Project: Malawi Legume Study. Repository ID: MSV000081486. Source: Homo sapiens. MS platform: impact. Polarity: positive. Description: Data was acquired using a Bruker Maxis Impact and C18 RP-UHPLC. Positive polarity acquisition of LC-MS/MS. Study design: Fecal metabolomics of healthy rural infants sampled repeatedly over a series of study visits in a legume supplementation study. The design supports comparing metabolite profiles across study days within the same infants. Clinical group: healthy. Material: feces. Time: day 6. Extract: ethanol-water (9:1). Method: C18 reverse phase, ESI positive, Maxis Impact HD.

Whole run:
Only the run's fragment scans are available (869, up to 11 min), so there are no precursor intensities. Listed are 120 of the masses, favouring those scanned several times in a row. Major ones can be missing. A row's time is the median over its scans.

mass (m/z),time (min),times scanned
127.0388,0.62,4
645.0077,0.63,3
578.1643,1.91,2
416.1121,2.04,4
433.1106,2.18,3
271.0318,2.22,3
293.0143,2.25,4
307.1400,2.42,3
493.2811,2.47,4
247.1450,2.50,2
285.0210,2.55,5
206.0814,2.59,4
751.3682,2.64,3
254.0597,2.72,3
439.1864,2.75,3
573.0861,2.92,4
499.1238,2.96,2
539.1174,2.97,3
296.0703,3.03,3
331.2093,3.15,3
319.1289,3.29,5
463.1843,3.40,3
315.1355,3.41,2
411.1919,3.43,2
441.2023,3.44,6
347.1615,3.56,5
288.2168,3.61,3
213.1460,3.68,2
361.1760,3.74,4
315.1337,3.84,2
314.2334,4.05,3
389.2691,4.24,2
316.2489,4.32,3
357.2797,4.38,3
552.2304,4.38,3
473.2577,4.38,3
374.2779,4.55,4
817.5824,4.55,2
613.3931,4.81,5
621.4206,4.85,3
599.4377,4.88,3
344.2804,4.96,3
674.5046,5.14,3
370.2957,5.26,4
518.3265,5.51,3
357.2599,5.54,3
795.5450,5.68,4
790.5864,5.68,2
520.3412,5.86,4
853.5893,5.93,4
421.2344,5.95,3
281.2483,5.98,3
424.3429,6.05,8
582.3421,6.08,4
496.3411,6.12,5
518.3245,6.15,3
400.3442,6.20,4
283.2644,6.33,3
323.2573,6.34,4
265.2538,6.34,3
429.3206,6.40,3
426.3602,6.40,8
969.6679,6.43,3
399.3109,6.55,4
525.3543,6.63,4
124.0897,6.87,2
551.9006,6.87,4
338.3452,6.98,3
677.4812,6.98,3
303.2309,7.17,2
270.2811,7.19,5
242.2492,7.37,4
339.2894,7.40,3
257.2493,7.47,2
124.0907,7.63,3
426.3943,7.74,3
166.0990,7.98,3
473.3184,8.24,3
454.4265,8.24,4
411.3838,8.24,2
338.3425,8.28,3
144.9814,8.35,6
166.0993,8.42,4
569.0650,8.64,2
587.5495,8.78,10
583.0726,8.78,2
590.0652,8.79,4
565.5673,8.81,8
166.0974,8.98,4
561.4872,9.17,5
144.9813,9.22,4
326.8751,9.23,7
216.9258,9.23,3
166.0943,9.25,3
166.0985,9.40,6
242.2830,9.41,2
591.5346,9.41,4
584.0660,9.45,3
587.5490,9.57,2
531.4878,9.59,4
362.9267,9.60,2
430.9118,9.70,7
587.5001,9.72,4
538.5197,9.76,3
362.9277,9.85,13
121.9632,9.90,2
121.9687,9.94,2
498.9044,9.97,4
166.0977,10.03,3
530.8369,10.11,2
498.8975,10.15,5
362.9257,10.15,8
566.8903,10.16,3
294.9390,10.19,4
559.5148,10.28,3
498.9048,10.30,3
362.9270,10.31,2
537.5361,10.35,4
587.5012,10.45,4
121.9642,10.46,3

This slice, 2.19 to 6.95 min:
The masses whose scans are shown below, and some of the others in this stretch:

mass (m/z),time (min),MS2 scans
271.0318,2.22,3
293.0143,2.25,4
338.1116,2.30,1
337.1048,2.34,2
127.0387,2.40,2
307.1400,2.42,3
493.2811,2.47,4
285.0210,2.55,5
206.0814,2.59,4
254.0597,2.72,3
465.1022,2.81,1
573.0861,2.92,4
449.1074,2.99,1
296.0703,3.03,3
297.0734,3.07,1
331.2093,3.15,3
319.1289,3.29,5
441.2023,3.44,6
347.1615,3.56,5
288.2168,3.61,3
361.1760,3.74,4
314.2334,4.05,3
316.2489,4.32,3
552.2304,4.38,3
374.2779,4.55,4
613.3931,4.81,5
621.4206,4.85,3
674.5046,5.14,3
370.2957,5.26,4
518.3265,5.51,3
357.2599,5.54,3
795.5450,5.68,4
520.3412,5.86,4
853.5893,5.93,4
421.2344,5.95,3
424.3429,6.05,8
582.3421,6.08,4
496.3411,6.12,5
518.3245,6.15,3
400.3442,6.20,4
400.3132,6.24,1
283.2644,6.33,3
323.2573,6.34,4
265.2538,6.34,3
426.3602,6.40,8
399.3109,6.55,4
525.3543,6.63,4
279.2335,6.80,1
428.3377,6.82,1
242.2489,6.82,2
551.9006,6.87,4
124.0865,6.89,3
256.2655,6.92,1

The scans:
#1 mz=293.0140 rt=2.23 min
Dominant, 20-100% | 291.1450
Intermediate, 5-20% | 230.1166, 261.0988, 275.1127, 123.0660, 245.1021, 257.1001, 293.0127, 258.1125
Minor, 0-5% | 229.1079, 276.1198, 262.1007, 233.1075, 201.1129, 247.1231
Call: Tentative composition C9H10N4NaO2S2+. This scan alone may not settle the call. Some main peaks are unassigned, so the spectrum may be mixed.

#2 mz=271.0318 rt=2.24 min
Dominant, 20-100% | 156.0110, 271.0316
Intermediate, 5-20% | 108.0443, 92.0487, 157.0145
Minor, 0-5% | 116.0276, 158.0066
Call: sulfamethizole, C9H10N4O2S2, [M+H]+, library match (level 2). SMILES Cc1nnc(NS(=O)(=O)c2ccc(N)cc2)s1 No standard was run, so an isomer is possible.
Annotated peaks:
  271.0316 C9H11N4O2S2+ precursor
  156.0110 C6H6NO2S+ (piece *S(=O)(=O)c1ccc(N)cc1)
  116.0276 C3H6N3S+ (loss of C6H5NO2S)
  108.0443 C6H6NO+ (loss of C3H5N3OS2)
  92.0487 C6H6N+ (piece *c1ccc(N)cc1)

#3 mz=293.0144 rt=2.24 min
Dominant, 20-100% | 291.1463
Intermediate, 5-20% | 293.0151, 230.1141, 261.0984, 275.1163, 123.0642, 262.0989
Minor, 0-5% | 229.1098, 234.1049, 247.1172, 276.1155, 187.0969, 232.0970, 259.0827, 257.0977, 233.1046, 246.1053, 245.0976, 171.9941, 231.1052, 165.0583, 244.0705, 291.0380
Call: Elutes with scan 2, and together they fit one molecule, C9H10N4O2S2, as [M+H]+ there and [M+Na]+ here. The ion is then C9H10N4NaO2S2+.

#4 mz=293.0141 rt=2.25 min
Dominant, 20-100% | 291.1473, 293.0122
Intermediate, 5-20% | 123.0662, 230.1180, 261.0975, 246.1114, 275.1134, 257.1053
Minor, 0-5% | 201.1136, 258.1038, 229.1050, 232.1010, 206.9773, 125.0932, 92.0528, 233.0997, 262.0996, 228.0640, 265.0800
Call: Comes out with scan 2, and together they fit one molecule, C9H10N4O2S2, as [M+H]+ there and [M+Na]+ here. The ion is then C9H10N4NaO2S2+.

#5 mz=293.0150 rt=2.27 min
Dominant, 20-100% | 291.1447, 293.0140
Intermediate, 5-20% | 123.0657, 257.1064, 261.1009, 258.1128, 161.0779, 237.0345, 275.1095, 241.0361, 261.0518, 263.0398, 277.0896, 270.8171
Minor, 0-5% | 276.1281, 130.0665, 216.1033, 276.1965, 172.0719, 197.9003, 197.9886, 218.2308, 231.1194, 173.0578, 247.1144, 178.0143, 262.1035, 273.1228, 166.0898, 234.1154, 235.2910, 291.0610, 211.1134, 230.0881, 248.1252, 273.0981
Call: Elutes with scan 2, and the two masses fit one molecule, C9H10N4O2S2, as [M+H]+ there and [M+Na]+ here. The ion is then C9H10N4NaO2S2+.

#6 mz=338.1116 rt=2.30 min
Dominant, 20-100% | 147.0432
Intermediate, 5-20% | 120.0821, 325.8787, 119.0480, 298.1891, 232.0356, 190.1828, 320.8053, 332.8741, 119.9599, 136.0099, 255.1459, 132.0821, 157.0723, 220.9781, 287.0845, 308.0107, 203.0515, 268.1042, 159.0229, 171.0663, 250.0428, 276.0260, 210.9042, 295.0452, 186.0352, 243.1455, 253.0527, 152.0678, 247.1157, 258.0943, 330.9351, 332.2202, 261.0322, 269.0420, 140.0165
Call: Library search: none. No confident formula. By mass alone: 132.0821 C9H10N+, 120.0821 C8H10N+.

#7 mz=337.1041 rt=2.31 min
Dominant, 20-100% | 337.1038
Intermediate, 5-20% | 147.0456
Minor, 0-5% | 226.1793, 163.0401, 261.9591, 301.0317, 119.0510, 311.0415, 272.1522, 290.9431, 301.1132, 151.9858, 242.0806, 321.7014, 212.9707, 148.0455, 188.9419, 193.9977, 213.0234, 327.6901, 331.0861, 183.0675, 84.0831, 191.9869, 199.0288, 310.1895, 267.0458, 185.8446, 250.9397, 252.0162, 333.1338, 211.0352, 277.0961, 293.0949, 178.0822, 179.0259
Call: [M+Na]+ of C18H18O5, probably Diethylene glycol dibenzoate, O=C(OCCOCCOC(=O)c1ccccc1)c1ccccc1. This ion alone may not settle the call. Estimated probability 0.77.
Annotated peaks:
  337.1038 C18H18NaO5+ precursor
  211.0352 C11H8NaO3+ (loss of C7H10O2)
  163.0401 C9H7O3+ (loss of C9H11NaO2)
  147.0456 C9H7O2+ (loss of C9H11NaO3)

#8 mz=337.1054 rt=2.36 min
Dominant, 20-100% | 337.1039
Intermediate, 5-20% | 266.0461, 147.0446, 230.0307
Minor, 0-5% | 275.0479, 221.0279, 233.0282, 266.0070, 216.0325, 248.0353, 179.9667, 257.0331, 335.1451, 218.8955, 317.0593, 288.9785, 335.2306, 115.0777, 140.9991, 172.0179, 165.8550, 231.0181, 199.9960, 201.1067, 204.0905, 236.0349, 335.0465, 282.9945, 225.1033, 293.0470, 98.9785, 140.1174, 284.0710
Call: Composition C18H18NaO5+; not identified further. This ion alone may not settle the call.

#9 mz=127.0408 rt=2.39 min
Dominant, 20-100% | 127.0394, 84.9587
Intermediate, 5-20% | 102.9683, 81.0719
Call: Likely inorganic or metal-containing ion. Estimated probability 0.80.

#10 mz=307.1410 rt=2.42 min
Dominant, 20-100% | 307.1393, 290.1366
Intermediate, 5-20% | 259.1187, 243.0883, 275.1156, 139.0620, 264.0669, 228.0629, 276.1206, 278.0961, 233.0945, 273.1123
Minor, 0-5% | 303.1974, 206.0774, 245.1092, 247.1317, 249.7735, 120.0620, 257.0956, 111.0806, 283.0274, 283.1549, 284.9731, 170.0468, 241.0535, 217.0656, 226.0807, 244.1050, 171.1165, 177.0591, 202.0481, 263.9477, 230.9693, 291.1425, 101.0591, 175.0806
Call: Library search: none. Ranked ion formulas (unconfirmed): C14H19N4O4+, score 0.22. Mass differences fit CH4O to 275.1156.

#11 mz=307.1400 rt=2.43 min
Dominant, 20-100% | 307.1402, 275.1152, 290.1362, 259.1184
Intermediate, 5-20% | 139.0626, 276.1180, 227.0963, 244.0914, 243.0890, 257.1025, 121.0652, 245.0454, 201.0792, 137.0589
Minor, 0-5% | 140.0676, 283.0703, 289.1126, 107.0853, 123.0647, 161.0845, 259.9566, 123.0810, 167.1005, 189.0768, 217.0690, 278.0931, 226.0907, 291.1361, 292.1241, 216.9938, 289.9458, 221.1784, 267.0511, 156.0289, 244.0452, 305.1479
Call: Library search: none. Ranked ion formulas (unconfirmed): C14H19N4O4+, score 0.26. Mass differences fit CH4O to 275.1152. By mass alone: 107.0853 C8H11+.

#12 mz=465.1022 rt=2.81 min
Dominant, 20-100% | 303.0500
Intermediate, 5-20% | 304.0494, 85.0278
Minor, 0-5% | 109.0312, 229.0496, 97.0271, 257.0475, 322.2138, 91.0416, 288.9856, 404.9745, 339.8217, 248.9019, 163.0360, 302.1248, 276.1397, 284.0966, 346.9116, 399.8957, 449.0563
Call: Composition C21H21O12+; not identified further. This scan alone may not settle the call. Estimated probability 0.98.
Annotated peaks:
  303.0500 C15H11O7+ (loss of C6H10O5)
  85.0278 C4H5O2+

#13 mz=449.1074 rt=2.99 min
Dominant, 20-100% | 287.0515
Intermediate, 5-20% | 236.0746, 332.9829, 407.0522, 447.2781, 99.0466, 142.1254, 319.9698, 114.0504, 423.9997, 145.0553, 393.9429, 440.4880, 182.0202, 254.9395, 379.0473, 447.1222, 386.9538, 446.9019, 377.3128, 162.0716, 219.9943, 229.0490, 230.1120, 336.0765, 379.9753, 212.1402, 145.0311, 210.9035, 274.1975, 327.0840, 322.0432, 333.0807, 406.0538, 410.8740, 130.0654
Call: Tentative composition C21H21O11+. This scan alone may not settle the call. Some main peaks are unassigned, so the spectrum may be mixed.

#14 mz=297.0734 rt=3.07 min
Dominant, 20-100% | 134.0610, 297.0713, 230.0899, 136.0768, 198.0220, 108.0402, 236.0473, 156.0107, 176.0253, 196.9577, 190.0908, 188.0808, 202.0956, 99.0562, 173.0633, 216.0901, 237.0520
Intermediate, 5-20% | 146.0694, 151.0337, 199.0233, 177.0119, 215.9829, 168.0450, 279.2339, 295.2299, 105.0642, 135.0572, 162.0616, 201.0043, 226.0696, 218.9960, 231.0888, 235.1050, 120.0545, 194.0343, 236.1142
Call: [M+H]+ of C12H13N3O4S; a weak lead is Acetyl-sulfamethoxazole, CC(=O)Nc1ccc(S(=O)(=O)Nc2cc(C)on2)cc1 or something close to it. The selected precursor is its M+1 isotope peak. Estimated probability 0.56.

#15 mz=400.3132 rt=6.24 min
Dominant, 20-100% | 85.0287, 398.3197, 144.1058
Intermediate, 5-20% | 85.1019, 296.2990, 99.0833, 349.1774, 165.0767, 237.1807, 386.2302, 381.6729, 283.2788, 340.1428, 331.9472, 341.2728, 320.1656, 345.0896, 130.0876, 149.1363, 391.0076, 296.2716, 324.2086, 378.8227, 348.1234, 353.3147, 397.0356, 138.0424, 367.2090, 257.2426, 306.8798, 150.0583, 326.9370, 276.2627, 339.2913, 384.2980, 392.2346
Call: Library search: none. No confident formula. By mass alone: 130.0876 C6H12NO2+, 85.1019 C6H13+, 85.0287 C4H5O2+.

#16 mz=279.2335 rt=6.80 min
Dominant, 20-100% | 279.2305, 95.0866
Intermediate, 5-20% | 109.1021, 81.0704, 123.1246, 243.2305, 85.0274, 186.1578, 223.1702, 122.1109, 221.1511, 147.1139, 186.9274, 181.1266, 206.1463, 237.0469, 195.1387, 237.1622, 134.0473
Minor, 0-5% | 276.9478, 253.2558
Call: Composition C18H31O2+; not identified further. This scan alone may not settle the call.

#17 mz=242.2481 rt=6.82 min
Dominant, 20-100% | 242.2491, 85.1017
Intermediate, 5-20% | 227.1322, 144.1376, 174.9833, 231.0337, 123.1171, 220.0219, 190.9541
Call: Tentative composition C15H32NO+.

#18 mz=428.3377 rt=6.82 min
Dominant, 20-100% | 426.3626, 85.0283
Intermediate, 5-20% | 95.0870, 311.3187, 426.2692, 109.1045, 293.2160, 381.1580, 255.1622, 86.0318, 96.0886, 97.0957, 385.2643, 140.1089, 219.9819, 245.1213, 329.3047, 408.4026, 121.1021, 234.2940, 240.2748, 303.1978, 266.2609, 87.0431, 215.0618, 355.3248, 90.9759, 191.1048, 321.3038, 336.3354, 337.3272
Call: Tentative composition C24H46NO5+.

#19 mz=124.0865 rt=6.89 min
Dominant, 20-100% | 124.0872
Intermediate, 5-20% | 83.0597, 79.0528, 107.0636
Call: Composition C6H10N3+; not identified further. This scan alone may not settle the call. Estimated probability 0.98.
Annotated peaks:
  124.0872 C6H10N3+ precursor
  83.0597 C4H7N2+ (loss of C2H3N)

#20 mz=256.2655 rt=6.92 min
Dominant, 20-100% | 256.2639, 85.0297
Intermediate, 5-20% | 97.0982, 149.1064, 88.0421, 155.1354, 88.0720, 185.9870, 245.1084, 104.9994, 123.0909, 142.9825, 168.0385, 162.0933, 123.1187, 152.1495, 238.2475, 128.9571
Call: Tentative composition C16H34NO+. This scan alone may not settle the call.

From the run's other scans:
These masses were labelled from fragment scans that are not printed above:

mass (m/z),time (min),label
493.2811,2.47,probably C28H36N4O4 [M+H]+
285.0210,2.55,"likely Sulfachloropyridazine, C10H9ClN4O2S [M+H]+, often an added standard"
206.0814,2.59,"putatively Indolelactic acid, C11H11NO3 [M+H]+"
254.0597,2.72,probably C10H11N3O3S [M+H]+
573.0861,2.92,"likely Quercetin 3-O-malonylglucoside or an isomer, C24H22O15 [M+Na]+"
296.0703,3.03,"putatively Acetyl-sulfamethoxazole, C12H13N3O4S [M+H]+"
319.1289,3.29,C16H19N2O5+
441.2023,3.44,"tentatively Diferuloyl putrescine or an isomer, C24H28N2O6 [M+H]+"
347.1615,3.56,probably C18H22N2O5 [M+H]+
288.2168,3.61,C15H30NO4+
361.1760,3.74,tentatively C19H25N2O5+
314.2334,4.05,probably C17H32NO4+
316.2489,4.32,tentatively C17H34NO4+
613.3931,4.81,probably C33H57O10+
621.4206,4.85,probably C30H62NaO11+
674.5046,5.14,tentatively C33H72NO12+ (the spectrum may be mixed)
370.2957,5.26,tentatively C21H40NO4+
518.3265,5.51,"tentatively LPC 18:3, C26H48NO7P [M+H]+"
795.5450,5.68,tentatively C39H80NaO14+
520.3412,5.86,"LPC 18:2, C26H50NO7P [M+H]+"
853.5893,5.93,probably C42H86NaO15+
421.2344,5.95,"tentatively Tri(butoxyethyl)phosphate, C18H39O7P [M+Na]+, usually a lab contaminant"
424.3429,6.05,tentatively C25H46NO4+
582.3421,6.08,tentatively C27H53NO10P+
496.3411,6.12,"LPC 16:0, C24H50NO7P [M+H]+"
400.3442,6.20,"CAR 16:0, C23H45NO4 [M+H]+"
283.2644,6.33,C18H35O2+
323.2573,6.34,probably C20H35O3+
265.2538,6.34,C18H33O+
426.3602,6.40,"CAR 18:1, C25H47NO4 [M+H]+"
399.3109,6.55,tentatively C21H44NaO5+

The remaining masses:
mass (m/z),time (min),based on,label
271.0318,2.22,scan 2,"putatively sulfamethizole, C9H10N4O2S2 [M+H]+, often an added standard"
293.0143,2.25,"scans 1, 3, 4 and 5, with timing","probably [M+Na]+ of the molecule that gives 271.0318 (putatively sulfamethizole), often an added standard"
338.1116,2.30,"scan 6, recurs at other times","unlabelled (perhaps background, or a peak's tail)"
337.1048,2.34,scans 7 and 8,"likely Diethylene glycol dibenzoate, C18H18O5 [M+Na]+, usually a lab contaminant"
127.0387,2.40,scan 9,probably an inorganic or metal-containing ion
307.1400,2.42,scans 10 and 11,unlabelled
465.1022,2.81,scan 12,probably C21H21O12+
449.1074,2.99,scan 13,tentatively C21H21O11+ (the spectrum may be mixed)
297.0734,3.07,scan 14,perhaps an isotope peak of C12H14N3O4S+
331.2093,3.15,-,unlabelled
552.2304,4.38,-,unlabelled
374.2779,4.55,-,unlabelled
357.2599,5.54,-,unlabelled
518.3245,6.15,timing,probably [M+Na]+ of the molecule that gives 496.3411 (LPC 16:0)
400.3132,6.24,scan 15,unlabelled
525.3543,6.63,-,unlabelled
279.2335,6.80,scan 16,probably C18H31O2+
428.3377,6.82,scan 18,tentatively C24H46NO5+
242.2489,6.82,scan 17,tentatively C15H32NO+
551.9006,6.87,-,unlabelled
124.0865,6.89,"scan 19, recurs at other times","probably C6H10N3+ (perhaps background, or a peak's tail)"
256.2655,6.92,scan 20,tentatively C16H34NO+

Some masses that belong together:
- At 2.22 min, 2 masses probably come from one molecule, putatively sulfamethizole (C9H10N4O2S2), often an added standard: 271.0318 [M+H]+ and 293.0143 [M+Na]+.
- At 6.12 min, 2 masses probably come from one molecule, LPC 16:0 (C24H50NO7P): 496.3411 [M+H]+ and 518.3245 [M+Na]+.